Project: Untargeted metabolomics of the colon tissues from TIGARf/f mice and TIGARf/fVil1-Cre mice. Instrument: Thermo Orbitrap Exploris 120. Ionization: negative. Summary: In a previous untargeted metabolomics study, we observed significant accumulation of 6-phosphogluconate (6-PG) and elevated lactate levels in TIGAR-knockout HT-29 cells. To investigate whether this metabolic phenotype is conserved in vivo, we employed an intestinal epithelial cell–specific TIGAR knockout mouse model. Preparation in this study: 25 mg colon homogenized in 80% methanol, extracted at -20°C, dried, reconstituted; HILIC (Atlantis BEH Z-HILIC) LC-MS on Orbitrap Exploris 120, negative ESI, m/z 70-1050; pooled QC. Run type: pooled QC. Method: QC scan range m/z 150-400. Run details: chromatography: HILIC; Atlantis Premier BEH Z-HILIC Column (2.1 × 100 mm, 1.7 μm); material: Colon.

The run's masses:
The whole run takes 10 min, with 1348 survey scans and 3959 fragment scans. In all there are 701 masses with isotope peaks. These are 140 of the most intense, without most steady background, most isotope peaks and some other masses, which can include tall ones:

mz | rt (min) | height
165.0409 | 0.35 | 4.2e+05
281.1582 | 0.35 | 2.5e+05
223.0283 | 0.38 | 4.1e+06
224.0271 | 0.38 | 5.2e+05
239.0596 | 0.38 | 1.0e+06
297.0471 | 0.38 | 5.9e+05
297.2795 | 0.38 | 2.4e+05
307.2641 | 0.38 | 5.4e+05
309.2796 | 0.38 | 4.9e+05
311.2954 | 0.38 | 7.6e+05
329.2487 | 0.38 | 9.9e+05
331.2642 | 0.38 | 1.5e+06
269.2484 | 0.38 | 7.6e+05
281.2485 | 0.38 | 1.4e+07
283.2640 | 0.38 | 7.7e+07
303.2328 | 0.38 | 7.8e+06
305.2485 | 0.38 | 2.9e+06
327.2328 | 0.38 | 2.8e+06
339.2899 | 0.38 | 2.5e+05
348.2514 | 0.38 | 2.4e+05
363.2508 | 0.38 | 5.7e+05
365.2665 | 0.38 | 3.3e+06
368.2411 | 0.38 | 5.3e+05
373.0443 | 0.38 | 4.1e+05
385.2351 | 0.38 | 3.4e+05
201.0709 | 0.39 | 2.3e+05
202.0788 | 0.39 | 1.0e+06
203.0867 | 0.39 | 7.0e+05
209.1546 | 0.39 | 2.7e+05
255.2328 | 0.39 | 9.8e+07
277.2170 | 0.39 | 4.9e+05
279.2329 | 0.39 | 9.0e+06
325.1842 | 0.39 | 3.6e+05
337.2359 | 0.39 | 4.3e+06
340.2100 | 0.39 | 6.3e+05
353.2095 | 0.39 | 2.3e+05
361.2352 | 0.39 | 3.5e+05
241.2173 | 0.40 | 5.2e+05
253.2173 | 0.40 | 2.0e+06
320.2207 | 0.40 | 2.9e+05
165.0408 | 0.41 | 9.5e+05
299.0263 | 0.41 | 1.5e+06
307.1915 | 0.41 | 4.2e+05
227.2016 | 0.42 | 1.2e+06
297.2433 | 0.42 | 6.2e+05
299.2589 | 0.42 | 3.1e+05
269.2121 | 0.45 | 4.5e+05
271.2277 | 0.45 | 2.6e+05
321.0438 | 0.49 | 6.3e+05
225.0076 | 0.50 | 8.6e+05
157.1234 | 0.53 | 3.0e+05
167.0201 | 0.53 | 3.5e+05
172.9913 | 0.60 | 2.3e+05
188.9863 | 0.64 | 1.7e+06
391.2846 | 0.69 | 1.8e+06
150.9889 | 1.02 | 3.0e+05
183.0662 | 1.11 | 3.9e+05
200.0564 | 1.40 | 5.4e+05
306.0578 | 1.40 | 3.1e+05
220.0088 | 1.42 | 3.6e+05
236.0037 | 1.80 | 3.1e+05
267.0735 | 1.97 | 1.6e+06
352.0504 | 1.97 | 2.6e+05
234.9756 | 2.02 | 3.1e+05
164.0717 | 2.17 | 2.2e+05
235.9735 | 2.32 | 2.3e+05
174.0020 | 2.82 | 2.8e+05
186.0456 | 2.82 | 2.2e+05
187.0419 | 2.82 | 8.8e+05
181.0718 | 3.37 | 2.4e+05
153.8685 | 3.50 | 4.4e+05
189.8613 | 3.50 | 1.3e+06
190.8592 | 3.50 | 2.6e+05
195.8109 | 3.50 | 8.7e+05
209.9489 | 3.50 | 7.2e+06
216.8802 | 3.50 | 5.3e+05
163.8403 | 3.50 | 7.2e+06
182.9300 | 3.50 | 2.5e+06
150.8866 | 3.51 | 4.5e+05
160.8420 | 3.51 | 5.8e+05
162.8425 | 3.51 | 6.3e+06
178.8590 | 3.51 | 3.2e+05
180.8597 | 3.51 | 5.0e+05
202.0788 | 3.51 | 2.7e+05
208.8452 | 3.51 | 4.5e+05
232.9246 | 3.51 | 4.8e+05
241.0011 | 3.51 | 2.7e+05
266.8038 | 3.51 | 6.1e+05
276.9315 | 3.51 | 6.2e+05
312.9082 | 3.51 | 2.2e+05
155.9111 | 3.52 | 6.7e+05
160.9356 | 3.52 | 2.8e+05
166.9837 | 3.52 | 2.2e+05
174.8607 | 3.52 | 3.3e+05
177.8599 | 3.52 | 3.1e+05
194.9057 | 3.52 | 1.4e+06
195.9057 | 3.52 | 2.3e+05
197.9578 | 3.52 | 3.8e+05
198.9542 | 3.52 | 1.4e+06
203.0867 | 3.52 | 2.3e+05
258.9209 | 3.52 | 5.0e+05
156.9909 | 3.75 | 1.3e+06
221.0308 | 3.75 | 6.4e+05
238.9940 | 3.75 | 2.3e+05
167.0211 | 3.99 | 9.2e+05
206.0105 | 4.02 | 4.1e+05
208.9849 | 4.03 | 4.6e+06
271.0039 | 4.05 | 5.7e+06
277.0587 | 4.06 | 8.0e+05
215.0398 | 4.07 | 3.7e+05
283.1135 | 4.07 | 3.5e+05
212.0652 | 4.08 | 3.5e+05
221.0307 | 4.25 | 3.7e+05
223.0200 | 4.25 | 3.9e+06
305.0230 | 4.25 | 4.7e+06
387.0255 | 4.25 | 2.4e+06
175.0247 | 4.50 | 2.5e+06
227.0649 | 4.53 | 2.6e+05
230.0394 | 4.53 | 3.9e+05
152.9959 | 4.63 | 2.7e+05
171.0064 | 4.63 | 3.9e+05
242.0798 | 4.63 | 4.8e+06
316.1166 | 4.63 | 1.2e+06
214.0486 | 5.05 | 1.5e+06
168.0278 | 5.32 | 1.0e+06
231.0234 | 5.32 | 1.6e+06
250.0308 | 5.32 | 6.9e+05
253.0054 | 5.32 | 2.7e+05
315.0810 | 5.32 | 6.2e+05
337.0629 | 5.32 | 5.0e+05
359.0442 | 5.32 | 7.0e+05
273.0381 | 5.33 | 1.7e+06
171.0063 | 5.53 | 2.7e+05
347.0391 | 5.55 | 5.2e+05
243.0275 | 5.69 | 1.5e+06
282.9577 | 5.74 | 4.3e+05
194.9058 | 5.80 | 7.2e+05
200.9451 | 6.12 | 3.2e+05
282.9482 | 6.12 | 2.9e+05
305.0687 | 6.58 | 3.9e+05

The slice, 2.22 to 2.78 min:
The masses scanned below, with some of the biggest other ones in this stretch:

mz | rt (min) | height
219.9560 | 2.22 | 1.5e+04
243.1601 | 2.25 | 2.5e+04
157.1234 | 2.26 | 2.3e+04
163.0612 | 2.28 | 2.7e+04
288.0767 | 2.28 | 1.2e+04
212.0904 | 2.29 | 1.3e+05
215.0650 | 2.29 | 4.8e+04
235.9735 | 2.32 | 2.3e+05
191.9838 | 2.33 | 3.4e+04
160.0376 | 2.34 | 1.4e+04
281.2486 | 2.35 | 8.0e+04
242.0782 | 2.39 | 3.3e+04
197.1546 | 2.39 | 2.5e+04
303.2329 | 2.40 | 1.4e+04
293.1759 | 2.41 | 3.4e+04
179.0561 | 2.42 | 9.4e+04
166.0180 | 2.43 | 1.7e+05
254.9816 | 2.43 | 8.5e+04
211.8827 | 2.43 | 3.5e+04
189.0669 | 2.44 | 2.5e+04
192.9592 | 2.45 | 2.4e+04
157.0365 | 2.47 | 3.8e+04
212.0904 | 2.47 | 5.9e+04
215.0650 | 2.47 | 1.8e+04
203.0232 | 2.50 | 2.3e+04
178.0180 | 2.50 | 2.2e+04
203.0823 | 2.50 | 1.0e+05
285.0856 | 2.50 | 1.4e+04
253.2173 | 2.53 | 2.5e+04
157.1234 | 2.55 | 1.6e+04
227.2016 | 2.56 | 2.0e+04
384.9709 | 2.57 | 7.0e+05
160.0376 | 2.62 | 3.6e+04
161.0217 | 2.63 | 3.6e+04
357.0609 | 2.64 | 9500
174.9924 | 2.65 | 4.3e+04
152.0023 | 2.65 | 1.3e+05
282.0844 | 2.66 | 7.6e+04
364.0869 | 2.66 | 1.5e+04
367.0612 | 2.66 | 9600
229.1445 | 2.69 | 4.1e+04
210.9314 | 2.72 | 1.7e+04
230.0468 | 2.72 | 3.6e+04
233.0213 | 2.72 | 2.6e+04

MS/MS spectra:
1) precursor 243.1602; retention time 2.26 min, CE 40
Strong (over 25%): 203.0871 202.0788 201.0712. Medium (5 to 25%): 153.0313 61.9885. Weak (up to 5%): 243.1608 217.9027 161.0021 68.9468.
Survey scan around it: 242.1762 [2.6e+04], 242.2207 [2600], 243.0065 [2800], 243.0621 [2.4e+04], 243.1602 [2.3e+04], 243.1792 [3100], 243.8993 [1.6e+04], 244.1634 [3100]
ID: Tentative composition C13H23O4-. Much of the strong signal is not assigned to this ion. The spectrum may be mixed.

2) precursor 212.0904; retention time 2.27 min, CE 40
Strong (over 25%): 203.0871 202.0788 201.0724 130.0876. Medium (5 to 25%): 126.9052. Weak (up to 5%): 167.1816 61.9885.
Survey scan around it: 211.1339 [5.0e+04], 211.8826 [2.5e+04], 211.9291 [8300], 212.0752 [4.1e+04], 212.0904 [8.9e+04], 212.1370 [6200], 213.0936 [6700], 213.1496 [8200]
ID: Tentative composition C10H14NO4-. Much of the strong signal is not assigned to this ion. The spectrum may be mixed.

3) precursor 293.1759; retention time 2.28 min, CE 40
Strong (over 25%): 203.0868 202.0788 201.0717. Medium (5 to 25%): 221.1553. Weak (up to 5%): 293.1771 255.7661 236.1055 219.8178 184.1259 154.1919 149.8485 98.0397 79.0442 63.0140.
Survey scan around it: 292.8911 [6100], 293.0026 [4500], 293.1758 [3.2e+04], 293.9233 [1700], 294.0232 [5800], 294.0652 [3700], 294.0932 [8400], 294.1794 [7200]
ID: Tentative composition C17H25O4-. Much of the strong signal is not assigned to this ion.

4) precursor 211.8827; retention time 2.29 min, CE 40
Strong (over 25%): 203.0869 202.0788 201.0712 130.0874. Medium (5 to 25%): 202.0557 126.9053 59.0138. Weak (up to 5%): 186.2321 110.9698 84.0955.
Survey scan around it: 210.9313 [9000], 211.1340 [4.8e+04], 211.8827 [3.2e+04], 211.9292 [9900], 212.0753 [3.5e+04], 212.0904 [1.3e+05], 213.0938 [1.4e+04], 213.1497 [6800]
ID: Unassigned. The spectrum may be mixed.

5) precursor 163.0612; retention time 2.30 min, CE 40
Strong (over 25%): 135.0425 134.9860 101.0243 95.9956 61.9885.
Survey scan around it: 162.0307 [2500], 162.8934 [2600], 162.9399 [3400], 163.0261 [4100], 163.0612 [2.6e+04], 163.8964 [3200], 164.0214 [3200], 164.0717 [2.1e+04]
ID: Tentative composition C6H11O5-. Much of the strong signal is not assigned to this ion.

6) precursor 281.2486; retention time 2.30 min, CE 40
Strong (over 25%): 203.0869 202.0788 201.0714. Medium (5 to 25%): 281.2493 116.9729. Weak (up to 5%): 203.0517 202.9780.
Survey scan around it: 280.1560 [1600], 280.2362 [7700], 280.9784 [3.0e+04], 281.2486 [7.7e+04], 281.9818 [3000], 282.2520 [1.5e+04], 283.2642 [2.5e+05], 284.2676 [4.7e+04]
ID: Ion formula C18H33O2-; adduct and structure open. Much of the strong signal is not assigned to this ion.

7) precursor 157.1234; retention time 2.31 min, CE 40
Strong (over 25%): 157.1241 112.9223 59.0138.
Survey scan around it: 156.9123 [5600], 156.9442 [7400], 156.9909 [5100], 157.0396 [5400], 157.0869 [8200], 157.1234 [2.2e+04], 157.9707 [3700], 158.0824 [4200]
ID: Ion C9H17O2-, likely [M-H]- of C9H18O2; structure open. Confidence 0.98.
Fragment ions: 59.0138 C2H3O2- loss of C7H14; 157.1241 C9H17O2- (precursor)
Structure candidates for C9H18O2 [M-H]-, most likely first: 3-ethyl-3,4-dimethylpentanoic acid, CCC(C)(CC(=O)O)C(C)C: 0.04; 3,5,5-trimethyl-hexanoic acid, CC(CC(=O)O)CC(C)(C)C: 0.04; Heptyl acetate, CCCCCCCOC(C)=O: 0.04; not listed: 0.88

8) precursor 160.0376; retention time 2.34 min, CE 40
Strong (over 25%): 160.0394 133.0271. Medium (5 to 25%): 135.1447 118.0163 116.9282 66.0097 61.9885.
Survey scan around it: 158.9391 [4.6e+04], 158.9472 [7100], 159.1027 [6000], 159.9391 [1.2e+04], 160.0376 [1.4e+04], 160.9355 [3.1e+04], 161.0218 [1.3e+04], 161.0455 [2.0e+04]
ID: Ion formula C5H2N7-; adduct and structure open. Confidence 0.98.

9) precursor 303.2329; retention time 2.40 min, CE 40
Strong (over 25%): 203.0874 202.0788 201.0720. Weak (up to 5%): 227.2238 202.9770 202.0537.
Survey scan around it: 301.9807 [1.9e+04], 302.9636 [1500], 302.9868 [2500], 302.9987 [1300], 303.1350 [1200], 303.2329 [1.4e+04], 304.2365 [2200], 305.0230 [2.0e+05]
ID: Tentative composition C20H31O2-. Much of the strong signal is not assigned to this ion.

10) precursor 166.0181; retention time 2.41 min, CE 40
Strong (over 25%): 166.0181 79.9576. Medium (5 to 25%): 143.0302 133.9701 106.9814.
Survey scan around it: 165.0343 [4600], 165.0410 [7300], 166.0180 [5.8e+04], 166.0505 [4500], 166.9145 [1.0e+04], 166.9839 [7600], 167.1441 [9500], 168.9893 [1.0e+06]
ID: Ion C4H8NO4S-, likely [M-H]- of C4H9NO4S; structure open. Confidence 0.92.
Fragment ions: 106.9814 C2H3O3S- loss of C2H5NO; 166.0181 C4H8NO4S- (precursor)
Structure candidates for C4H9NO4S [M-H]-, most likely first: N-Acetyltaurine, CC(=O)NCCS(=O)(=O)O: 0.28; not listed: 0.72

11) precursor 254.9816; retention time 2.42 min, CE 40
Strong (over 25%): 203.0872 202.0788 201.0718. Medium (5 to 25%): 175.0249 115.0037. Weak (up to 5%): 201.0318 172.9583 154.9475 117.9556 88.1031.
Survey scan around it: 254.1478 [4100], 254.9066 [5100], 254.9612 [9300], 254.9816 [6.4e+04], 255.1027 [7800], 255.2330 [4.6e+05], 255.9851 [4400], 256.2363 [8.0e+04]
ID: Tentative composition C6H7O9S-. The call may need more than this one scan. Much of the strong signal is not assigned to this ion. The spectrum may be mixed.

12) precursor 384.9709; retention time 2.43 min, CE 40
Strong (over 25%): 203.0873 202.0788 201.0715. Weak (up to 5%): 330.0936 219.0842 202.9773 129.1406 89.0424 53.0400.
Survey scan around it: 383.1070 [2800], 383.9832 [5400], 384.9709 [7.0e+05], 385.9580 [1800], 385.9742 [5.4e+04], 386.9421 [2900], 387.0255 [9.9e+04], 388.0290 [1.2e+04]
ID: Ranked ion formulas (unconfirmed): C16H11Cl2O5S-, score 0.20.

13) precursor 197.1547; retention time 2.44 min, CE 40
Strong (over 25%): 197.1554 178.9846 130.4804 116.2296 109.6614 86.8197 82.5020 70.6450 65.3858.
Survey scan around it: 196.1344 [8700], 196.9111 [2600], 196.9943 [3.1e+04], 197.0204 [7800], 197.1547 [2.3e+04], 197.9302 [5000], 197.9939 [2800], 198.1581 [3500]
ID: Ion formula C12H21O2-; adduct and structure open. This scan alone may not settle the call. Much of the strong signal is not assigned to this ion. The spectrum may be mixed.

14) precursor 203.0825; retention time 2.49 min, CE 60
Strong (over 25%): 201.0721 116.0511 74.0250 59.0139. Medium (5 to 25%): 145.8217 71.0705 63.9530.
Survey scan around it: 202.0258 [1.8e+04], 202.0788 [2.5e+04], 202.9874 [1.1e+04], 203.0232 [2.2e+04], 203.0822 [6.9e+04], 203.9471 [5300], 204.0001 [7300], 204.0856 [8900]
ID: Unassigned.

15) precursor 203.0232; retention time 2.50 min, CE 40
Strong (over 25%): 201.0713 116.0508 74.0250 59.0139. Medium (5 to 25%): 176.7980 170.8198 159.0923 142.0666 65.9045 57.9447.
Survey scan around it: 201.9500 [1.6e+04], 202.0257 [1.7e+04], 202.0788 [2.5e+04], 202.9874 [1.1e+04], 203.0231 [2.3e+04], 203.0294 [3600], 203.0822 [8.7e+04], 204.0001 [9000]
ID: No annotation. The spectrum may be mixed.

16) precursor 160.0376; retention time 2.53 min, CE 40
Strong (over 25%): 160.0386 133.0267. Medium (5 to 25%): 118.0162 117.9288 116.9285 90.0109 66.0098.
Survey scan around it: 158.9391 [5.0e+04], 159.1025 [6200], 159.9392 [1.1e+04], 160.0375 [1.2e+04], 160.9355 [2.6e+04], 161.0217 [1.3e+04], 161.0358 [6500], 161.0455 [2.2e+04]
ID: Ion C5H2N7-, likely [M-H]- of C5H3N7; structure open. Confidence 0.97.
Structure candidates for C5H3N7 [M-H]-, most likely first: N#CNc1nc(N)nc(C#N)n1 (in silico): 0.13; [4-(cyanoamino)-1,3,5-triazin-2-yl]cyanamide, N#CNc1ncnc(NC#N)n1: 0.06; N#Cc1nnc2ncnn2c1N: 0.04; N#Cc1nc(-n2cnnc2)n[nH]1 (in silico): 0.03; not listed: 0.74

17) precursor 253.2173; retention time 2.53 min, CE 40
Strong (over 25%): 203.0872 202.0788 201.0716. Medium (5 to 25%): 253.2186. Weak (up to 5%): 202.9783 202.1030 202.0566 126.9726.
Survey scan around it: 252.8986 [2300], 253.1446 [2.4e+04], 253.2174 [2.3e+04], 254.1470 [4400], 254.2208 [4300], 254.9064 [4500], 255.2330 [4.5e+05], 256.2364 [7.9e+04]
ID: Ion C16H29O2-, likely [M-H]- of C16H30O2; structure open. Much of the strong signal is not assigned to this ion. The spectrum may be mixed.

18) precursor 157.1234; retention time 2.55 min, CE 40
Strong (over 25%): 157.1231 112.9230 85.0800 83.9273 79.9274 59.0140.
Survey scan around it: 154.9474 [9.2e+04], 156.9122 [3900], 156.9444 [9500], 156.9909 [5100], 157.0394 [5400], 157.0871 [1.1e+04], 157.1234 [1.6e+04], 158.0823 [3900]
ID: Ion C9H17O2-, likely [M-H]- of C9H18O2; structure open. The spectrum may be mixed.

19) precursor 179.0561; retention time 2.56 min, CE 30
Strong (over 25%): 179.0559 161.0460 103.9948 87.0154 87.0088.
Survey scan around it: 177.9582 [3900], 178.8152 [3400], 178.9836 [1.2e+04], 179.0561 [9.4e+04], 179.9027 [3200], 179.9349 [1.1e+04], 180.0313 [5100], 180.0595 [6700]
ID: Ion C6H11O6-, likely [M-H]- of C6H12O6; structure open. Confidence 0.86.
Fragment ions: 87.0088 C3H3O3- loss of C3H8O3; 161.0460 C6H9O5- loss of H2O; 179.0559 C6H11O6- (precursor)
Structure candidates for C6H12O6 [M-H]-, most likely first: myo-Inositol, OC1C(O)C(O)C(O)C(O)C1O: 0.37; not listed: 0.63

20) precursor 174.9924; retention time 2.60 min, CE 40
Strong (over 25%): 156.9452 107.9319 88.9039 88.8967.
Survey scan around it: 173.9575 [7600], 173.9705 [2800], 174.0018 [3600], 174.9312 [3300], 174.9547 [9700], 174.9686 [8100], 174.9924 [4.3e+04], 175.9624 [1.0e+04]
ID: Likely inorganic or metal-containing ion. Confidence 0.65.

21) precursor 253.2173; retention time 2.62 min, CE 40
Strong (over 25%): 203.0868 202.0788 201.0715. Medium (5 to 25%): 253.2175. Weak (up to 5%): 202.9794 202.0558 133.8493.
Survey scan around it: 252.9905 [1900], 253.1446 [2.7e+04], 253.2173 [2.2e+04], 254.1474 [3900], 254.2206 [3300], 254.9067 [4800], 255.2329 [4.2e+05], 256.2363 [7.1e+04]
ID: Ion C16H29O2-, likely [M-H]- of C16H30O2; structure open. Much of the strong signal is not assigned to this ion. The spectrum may be mixed.

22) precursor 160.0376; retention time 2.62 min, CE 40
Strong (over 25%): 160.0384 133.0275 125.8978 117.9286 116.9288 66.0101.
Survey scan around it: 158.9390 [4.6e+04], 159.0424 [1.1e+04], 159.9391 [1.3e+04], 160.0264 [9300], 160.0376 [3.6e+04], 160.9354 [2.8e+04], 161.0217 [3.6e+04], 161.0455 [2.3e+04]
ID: Ion C5H2N7-, likely [M-H]- of C5H3N7; structure open.

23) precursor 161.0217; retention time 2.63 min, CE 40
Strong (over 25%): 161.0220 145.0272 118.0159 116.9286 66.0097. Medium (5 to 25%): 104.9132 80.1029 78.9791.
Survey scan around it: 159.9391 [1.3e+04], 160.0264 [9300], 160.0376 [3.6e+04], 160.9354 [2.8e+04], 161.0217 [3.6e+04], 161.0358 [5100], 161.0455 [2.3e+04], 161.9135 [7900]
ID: Tentative composition C5HN6O-. The spectrum may be mixed.

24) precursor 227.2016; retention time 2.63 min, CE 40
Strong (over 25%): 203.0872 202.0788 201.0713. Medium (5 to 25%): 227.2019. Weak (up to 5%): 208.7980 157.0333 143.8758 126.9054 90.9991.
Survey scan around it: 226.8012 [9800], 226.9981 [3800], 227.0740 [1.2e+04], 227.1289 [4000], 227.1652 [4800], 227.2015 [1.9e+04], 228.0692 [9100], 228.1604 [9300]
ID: Ion formula C14H27O2-; adduct and structure open. Much of the strong signal is not assigned to this ion. The spectrum may be mixed.

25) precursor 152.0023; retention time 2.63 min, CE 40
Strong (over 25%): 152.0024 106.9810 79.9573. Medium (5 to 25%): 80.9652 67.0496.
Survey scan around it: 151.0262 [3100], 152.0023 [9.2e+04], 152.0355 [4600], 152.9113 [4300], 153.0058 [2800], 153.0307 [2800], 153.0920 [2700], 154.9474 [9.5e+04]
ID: Ion C3H6NO4S-, likely [M-H]- of C3H7NO4S; structure open. Confidence 0.99. Class: Organic sulfonic acids and derivatives.
Fragment ions: 80.9652 HO3S- loss of C3H5NO; 106.9810 C2H3O3S- loss of CH3NO; 152.0024 C3H6NO4S- (precursor)
Structure candidates for C3H7NO4S [M-H]-, most likely first: 2-formamidoethanesulfonic acid, O=CNCCS(=O)(=O)O (in silico): 0.19; not listed: 0.81

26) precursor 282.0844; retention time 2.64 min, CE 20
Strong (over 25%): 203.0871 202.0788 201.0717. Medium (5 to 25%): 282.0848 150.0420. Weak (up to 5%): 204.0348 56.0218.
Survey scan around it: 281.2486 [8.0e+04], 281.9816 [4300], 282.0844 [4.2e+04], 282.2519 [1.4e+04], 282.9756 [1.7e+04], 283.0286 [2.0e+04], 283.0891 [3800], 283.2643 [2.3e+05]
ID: Tentative composition C10H12N5O5-. Much of the strong signal is not assigned to this ion.

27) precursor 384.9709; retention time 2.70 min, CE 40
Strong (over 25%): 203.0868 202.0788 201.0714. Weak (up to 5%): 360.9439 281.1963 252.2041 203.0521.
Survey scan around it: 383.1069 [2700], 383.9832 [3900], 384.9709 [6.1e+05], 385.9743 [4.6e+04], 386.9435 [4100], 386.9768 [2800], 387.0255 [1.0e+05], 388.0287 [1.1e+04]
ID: Ranked ion formulas (unconfirmed): C16H11Cl2O5S-, score 0.19.

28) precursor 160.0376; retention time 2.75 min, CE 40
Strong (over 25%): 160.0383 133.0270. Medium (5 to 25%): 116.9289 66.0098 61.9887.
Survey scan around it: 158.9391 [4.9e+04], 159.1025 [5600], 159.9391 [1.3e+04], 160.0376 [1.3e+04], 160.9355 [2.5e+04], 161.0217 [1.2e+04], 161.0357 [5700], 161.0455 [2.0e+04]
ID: Ion formula C5H2N7-; adduct and structure open. Confidence 0.98.

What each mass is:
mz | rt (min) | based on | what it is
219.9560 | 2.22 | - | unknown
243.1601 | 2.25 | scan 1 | tentatively C13H23O4- (the spectrum may be mixed)
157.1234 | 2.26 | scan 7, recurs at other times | probably C9H18O2 [M-H]- (perhaps background, or a peak's tail)
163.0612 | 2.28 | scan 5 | tentatively C6H11O5- (the spectrum may be mixed)
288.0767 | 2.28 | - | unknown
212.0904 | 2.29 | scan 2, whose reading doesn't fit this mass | unknown
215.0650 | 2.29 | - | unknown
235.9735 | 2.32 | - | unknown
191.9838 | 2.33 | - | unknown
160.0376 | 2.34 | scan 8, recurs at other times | C5H2N7- (perhaps background, or a peak's tail)
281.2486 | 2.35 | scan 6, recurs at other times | probably C18H33O2- (the spectrum may be mixed) (perhaps background, or a peak's tail)
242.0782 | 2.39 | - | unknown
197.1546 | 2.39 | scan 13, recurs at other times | probably C12H21O2- (the spectrum may be mixed) (perhaps background, or a peak's tail)
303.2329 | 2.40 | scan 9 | tentatively C20H31O2- (the spectrum may be mixed)
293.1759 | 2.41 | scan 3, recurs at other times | tentatively C17H25O4- (the spectrum may be mixed) (perhaps background, or a peak's tail)
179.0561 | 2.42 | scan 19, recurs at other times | probably C6H12O6 [M-H]- (perhaps background, or a peak's tail)
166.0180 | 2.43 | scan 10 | probably C4H9NO4S [M-H]-
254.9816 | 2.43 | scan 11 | tentatively C6H7O9S- (the spectrum may be mixed)
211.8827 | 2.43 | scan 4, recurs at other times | unknown (perhaps background, or a peak's tail)
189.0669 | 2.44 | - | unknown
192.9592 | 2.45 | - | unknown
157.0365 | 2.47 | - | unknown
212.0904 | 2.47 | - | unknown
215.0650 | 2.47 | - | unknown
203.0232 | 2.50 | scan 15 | unknown
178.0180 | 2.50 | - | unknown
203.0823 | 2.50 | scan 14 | unknown
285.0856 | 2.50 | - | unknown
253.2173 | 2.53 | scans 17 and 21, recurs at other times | probably C16H30O2 [M-H]- (the spectrum may be mixed) (perhaps background, or a peak's tail)
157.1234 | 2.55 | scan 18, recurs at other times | probably C9H18O2 [M-H]- (the spectrum may be mixed) (perhaps background, or a peak's tail)
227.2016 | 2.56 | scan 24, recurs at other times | probably C14H27O2- (the spectrum may be mixed) (perhaps background, or a peak's tail)
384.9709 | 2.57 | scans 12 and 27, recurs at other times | unknown (perhaps background, or a peak's tail)
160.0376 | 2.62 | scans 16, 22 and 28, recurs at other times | probably C5H3N7 [M-H]- (perhaps background, or a peak's tail)
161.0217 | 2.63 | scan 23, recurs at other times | tentatively C5HN6O- (the spectrum may be mixed) (perhaps background, or a peak's tail)
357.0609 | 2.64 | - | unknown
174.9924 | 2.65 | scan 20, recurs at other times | probably an inorganic or metal-containing ion (perhaps background, or a peak's tail)
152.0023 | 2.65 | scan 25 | probably C3H7NO4S [M-H]-
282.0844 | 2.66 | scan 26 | tentatively C10H12N5O5- (the spectrum may be mixed)
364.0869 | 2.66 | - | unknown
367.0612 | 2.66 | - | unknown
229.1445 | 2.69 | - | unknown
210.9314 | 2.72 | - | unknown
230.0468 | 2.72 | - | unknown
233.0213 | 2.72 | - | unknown